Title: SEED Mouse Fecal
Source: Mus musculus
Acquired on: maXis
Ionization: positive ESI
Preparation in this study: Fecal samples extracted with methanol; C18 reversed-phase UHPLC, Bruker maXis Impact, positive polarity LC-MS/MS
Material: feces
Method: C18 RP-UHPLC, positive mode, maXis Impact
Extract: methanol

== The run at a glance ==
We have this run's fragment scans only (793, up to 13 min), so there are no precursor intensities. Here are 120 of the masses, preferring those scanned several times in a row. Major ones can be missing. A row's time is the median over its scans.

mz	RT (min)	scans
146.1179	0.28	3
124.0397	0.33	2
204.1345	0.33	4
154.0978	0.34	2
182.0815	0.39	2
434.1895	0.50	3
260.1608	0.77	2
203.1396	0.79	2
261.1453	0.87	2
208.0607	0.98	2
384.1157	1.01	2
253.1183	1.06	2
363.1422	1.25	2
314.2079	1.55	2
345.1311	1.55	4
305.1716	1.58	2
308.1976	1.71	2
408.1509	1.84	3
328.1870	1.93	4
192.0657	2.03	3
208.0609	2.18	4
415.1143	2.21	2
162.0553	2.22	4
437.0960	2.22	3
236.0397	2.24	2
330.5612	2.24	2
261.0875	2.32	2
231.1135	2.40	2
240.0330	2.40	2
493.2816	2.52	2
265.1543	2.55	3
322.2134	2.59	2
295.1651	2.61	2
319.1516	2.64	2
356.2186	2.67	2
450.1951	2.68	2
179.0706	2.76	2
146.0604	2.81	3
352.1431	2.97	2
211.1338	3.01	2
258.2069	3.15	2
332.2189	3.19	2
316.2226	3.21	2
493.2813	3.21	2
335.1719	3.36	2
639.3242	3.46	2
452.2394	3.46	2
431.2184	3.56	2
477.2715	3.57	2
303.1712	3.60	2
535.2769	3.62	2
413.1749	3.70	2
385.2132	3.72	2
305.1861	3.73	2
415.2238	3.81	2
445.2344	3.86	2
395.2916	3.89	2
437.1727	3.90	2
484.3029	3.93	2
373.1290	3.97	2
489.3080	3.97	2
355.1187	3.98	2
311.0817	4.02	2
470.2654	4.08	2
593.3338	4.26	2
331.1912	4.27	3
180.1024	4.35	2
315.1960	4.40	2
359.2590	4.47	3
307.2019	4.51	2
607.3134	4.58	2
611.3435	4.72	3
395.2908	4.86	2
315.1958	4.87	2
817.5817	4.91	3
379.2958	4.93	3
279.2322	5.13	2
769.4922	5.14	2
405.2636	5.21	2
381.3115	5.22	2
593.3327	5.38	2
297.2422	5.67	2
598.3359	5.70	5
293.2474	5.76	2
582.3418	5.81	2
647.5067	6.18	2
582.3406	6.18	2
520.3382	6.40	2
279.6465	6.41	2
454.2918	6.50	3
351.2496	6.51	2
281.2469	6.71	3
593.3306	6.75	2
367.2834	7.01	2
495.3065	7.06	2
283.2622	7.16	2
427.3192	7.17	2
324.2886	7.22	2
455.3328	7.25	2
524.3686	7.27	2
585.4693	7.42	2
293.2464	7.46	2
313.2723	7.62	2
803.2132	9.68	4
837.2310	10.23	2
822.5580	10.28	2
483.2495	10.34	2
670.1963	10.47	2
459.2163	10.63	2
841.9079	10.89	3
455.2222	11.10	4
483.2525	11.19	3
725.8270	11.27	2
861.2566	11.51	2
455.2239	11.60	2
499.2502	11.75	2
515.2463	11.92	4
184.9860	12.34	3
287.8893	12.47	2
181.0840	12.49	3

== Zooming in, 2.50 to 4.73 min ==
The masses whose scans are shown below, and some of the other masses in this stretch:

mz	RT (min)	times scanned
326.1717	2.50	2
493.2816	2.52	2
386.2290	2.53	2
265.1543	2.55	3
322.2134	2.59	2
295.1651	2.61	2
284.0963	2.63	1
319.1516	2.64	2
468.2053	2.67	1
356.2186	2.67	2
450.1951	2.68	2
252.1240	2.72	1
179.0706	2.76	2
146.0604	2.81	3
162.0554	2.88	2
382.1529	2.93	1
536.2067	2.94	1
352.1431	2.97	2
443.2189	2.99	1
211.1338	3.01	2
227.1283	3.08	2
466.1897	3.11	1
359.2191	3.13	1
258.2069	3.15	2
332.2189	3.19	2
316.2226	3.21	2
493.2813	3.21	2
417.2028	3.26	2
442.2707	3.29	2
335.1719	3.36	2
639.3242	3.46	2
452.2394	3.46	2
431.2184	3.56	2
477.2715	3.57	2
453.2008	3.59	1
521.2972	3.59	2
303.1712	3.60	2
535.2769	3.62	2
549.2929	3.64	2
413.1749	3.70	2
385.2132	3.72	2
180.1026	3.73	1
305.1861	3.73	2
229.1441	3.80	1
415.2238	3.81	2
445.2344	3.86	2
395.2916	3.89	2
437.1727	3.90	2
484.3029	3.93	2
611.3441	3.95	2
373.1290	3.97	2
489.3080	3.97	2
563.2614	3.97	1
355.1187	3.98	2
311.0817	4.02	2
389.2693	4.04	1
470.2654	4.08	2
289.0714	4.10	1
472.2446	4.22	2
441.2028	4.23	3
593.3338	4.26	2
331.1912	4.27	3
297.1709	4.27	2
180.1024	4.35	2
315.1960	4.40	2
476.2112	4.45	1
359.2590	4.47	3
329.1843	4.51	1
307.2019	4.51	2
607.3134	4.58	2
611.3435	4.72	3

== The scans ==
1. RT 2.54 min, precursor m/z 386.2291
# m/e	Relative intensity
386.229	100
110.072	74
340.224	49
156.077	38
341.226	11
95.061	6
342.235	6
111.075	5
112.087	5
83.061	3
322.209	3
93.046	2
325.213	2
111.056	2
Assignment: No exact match. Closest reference: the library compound, CCCCCC(C)NC(Cc1cnc[nH]1)C(=O)O ([M+H]+ 254.1863), shifted by +132.0423 (+C5H8O4). Likely C18H31N3O6, observed as [M+H]+. Treat the relationship as a lead only.

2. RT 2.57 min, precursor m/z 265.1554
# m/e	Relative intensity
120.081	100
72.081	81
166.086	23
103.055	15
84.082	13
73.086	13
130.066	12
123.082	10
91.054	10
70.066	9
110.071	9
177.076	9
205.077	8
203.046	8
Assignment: Fragments: 166.086 C9H12NO2+, 120.081 C8H10N+, 72.081 C4H10N+. C14H21N2O3+; most likely C14H20N2O3 as [M+H]+. No structure assigned. Likely class: Carboxylic acids and derivatives.

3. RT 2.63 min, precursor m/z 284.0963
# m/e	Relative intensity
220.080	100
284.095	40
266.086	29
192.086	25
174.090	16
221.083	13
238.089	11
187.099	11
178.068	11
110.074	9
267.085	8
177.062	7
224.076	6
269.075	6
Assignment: Mass differences fit H2O to 266.086, CH2O2 to 238.089, CH2O2 + H2O to 220.080. C13H18NO4S+; most likely C13H17NO4S as [M+H]+. No structure assigned.

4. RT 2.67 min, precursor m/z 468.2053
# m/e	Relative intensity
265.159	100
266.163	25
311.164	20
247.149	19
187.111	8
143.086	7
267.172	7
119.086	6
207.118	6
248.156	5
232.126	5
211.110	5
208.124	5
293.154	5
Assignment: Fragments: 311.164 C20H23O3+, 267.172 C19H23O+, 207.118 C16H15+, 187.111 C13H15O+, 143.086 C11H11+, 119.086 C9H11+. Ion formula probably C23H34NO7S+.

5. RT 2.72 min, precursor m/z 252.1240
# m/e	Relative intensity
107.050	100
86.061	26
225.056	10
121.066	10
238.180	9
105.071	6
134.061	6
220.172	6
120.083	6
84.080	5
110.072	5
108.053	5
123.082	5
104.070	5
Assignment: Ion formula probably C13H18NO4+.

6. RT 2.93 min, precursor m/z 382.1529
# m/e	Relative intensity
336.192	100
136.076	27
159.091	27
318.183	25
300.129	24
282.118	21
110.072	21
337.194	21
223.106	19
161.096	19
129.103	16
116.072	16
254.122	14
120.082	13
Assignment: Small ions: 116.072 C5H10NO2+. No confident formula. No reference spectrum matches.

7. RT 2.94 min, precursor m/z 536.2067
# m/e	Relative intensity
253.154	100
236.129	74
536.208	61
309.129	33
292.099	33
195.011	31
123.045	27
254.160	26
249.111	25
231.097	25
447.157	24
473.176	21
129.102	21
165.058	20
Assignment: No confident formula. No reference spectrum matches.

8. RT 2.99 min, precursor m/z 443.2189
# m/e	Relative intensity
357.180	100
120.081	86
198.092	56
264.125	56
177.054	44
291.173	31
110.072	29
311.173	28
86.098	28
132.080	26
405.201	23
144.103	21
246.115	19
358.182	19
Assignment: Small ions: 86.098 C5H12N+. Candidate ion formulas, none certain: C24H31N2O6+ 0.13. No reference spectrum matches.

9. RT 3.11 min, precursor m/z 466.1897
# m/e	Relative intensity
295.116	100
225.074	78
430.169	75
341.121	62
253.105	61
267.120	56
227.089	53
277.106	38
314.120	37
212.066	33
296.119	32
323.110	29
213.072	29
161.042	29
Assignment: Mass differences fit 2 H2O to 430.169. Candidate ion formulas, none certain: C23H32NO7S+ 0.08. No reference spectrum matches.

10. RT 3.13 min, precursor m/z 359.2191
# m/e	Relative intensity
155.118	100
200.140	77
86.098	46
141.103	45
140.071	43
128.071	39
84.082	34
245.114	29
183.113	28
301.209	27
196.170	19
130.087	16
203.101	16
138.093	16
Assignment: Small ions: 86.098 C5H12N+, 84.082 C5H10N+. Candidate ion formulas, none certain: C17H31N2O6+ 0.08. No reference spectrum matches.

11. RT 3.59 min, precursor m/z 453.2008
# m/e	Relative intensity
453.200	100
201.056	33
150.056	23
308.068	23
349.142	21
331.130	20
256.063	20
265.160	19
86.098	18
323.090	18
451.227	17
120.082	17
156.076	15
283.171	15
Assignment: C23H30N2NaO6+; most likely C23H30N2O6 as [M+Na]+. No structure assigned. Likely class: Phenols. Another ion of the same compound would help confirm this.

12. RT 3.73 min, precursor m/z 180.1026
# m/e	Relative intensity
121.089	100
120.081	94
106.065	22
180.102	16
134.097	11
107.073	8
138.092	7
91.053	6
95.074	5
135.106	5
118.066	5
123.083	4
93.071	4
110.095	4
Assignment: Mass differences fit CH2O2 to 134.097, C2H4O2 to 120.081. C10H14NO2+; most likely C10H13NO2 as [M+H]+. No structure assigned. Likely class: Pyridines and derivatives. A better scan would help confirm this.

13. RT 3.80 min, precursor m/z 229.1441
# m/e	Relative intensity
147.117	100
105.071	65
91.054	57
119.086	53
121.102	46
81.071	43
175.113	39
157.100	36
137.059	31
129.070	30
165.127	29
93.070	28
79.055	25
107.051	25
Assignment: Mass differences fit 3 H2O to 175.113, CH2O2 + H2O to 165.127. C12H21O4+; most likely C12H20O4 as [M+H]+. No structure assigned.

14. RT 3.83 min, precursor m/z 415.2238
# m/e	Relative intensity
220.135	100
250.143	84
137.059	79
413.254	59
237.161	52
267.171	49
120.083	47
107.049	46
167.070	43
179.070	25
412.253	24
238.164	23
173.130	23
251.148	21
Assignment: C23H31N2O5+; most likely C23H30N2O5 as [M+H]+. No structure assigned. Likely class: Phenols. A better scan would help confirm this.
Chance of each structure for C23H30N2O5 [M+H]+:
COc1cc(CCC(=O)NCCCCNC(=O)CCc2ccc(O)cc2)ccc1O (in silico), p=0.15
something else, p=0.85

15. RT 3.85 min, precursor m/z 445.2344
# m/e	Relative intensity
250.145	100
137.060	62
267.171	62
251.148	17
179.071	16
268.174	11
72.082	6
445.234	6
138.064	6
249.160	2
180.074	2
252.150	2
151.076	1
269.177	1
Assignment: Peaks explained: 267.171 C14H23N2O3+, 250.145 C14H20NO3+, 179.071 C10H11O3+, 137.060 C8H9O2+. Tentatively JBIR-94, COc1cc(CCC(=O)NCCCCNC(=O)CCc2ccc(O)c(OC)c2)ccc1O (C24H32N2O6, [M+H]+). Likely class: Phenols.
Chance of each structure for C24H32N2O6 [M+H]+:
JBIR-94, COc1cc(CCC(=O)NCCCCNC(=O)CCc2ccc(O)c(OC)c2)ccc1O, p=0.69
something else, p=0.31

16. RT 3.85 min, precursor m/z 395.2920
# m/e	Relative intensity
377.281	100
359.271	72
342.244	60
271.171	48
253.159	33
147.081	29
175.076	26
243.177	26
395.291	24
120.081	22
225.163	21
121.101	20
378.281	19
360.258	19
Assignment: Mass differences fit H2O to 377.281, H2O + NH3 to 360.258, 2 H2O to 359.271. Fragment formulas: 377.281 C22H37N2O3+, 359.271 C22H35N2O2+, 342.244 C22H32NO2+, 147.081 C10H11O+. C22H39N2O4+; most likely C22H38N2O4 as [M+H]+. No structure assigned.

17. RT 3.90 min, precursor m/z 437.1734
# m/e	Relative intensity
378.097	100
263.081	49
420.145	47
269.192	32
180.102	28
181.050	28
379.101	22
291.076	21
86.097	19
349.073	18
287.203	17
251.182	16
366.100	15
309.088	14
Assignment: Mass differences fit NH3 to 420.145, C3H9N to 378.097. Small ions: 86.097 C5H12N+. Candidate ion formulas, none certain: C21H29N2O6S+ 0.27. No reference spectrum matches.

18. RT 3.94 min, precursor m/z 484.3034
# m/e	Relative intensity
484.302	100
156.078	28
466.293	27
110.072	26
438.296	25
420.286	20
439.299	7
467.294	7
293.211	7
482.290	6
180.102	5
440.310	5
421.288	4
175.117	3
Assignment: Mass differences fit H2O to 466.293, CH2O2 to 438.296, CH2O2 + H2O to 420.286. No confident formula. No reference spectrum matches.

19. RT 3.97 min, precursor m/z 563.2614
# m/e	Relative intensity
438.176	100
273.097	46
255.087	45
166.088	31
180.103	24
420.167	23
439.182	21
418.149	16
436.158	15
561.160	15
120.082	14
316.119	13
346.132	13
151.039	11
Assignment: No confident formula. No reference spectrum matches.

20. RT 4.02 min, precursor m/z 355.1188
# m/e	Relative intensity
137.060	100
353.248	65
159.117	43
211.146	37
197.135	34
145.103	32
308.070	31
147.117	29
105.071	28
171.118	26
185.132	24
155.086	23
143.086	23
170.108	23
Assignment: Ion formula probably C20H19O6+. Another ion of the same compound would help confirm this.

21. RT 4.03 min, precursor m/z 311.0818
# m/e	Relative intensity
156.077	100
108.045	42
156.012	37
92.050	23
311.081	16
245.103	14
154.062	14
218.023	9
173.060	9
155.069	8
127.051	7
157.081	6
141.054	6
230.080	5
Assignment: Fragments: 245.103 C12H13N4O2+, 156.077 C6H10N3O2+, 156.012 C6H6NO2S+, 154.062 C6H8N3O2+, 108.045 C6H6NO+, 92.050 C6H6N+. [M+H]+ of C12H14N4O4S, probably Sulfadimethoxine, COc1cc(NS(=O)(=O)c2ccc(N)cc2)nc(OC)n1. Likely class: Benzene and substituted derivatives.
Chance of each structure for C12H14N4O4S [M+H]+:
Sulfadimethoxine, COc1cc(NS(=O)(=O)c2ccc(N)cc2)nc(OC)n1, p=0.78
sulphamoprine, COc1cc(OC)nc(NS(=O)(=O)c2ccc(N)cc2)n1, p=0.09
Sulfadoxine, COc1ncnc(NS(=O)(=O)c2ccc(N)cc2)c1OC, p=0.05
something else, p=0.08

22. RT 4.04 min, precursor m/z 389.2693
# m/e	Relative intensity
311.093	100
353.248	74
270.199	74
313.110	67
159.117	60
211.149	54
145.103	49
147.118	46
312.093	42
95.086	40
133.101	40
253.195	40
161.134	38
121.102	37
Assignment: Mass differences fit 2 H2O to 353.248. Ion formula C24H37O4+; adduct and structure open. Likely class: Steroids and steroid derivatives.

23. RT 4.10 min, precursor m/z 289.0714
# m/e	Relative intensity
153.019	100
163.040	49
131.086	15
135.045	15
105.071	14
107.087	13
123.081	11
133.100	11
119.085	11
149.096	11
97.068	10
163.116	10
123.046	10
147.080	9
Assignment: Assigned product ions: 163.040 C9H7O3+, 153.019 C7H5O4+. C15H13O6+; most likely C15H12O6 as [M+H]+. No structure assigned.

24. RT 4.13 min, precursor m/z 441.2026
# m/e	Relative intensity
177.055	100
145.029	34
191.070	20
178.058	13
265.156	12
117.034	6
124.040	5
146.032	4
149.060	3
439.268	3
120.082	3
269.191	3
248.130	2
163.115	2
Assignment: Level 3: C24H28N2O6 | [M+H]+ | Diferuloyl putrescine or isomer | COc1cc(C=CC(=O)NCCCCNC(=O)C=Cc2ccc(O)c(OC)c2)ccc1O. Class: Benzenoids / Phenols.

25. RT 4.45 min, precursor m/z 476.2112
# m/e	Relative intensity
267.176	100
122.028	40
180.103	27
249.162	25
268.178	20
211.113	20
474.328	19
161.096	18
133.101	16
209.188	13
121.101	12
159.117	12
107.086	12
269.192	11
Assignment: Candidate ion formulas, none certain: C25H34NO6S+ 0.13. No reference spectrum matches.

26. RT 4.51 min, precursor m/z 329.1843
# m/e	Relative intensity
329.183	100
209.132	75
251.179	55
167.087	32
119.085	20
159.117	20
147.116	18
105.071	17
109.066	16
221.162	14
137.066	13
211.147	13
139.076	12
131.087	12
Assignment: Candidate ion formulas, none certain: C19H25N2O3+ 0.38. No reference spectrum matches.

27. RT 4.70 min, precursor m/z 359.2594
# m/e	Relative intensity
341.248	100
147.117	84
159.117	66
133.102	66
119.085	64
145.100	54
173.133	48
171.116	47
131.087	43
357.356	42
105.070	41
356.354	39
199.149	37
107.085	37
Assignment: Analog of pregnenolone (CC(=O)C1CCC2C3CC=C4CC(O)CCC4(C)C3CCC12C); mass difference +42.0106, +C2H2O. Likely C23H34O3, observed as [M+H]+. Treat the relationship as a lead only.

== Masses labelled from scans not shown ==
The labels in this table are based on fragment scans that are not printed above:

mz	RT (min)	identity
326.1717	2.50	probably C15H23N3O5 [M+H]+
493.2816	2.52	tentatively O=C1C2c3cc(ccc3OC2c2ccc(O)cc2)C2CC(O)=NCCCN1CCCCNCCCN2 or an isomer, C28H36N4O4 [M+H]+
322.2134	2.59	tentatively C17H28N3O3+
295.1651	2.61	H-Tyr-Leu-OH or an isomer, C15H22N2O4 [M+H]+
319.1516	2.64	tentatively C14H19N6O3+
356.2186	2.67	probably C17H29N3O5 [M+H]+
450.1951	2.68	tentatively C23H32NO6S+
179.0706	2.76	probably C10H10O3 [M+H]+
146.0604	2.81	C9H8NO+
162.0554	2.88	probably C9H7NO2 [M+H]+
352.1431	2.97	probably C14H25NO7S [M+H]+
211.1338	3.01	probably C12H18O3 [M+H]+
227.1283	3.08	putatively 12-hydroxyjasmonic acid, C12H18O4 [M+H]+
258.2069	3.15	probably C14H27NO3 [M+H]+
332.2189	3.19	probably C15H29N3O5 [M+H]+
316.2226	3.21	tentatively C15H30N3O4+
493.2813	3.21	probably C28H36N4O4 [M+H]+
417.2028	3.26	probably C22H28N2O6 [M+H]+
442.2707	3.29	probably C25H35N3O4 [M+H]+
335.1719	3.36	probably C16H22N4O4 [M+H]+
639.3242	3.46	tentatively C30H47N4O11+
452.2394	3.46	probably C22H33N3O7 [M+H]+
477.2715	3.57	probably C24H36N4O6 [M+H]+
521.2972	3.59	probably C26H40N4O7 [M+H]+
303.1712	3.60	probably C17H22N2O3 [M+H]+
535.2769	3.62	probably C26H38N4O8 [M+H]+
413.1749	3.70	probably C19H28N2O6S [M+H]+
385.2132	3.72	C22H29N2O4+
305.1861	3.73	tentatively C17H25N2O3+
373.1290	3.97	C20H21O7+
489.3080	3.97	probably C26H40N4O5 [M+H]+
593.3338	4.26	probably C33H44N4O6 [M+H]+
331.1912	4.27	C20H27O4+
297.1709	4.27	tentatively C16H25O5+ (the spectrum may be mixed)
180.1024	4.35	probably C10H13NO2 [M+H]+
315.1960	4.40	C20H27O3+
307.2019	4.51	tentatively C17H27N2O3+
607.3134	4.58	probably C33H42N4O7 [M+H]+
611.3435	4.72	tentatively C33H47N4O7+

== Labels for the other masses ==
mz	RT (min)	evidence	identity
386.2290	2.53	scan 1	probably C18H31N3O6 [M+H]+
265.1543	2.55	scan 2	probably C14H20N2O3 [M+H]+
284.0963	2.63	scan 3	probably C13H17NO4S [M+H]+
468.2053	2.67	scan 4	tentatively C23H34NO7S+
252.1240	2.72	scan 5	tentatively C13H18NO4+
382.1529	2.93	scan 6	unlabelled
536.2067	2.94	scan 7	unlabelled
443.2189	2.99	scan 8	unlabelled
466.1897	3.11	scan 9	unlabelled
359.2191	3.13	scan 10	unlabelled
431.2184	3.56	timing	probably [M+H]+ of the molecule that gives 453.2008 (C23H30N2O6)
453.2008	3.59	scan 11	probably C23H30N2O6 [M+Na]+
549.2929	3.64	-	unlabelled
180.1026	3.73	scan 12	probably C10H13NO2 [M+H]+
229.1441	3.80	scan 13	probably C12H20O4 [M+H]+
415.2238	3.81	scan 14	probably C23H30N2O5 [M+H]+
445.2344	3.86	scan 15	tentatively JBIR-94, C24H32N2O6 [M+H]+
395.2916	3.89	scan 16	probably C22H38N2O4 [M+H]+
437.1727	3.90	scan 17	unlabelled
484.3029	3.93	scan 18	unlabelled
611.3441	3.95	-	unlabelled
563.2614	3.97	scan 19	unlabelled
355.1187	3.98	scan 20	tentatively C20H19O6+
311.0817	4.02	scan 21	likely Sulfadimethoxine, C12H14N4O4S [M+H]+, often an added standard
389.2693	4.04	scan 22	C24H37O4+
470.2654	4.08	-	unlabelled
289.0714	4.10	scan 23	probably C15H12O6 [M+H]+
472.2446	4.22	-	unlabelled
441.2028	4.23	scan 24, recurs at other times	tentatively Diferuloyl putrescine or an isomer, C24H28N2O6 [M+H]+ (perhaps background, or a peak's tail)
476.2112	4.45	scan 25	unlabelled
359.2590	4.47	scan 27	probably C23H34O3 [M+H]+
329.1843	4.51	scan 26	unlabelled

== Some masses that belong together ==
- At 3.59 min, 2 masses probably come from one molecule, C23H30N2O6: 453.2008 [M+Na]+ and 431.2184 [M+H]+.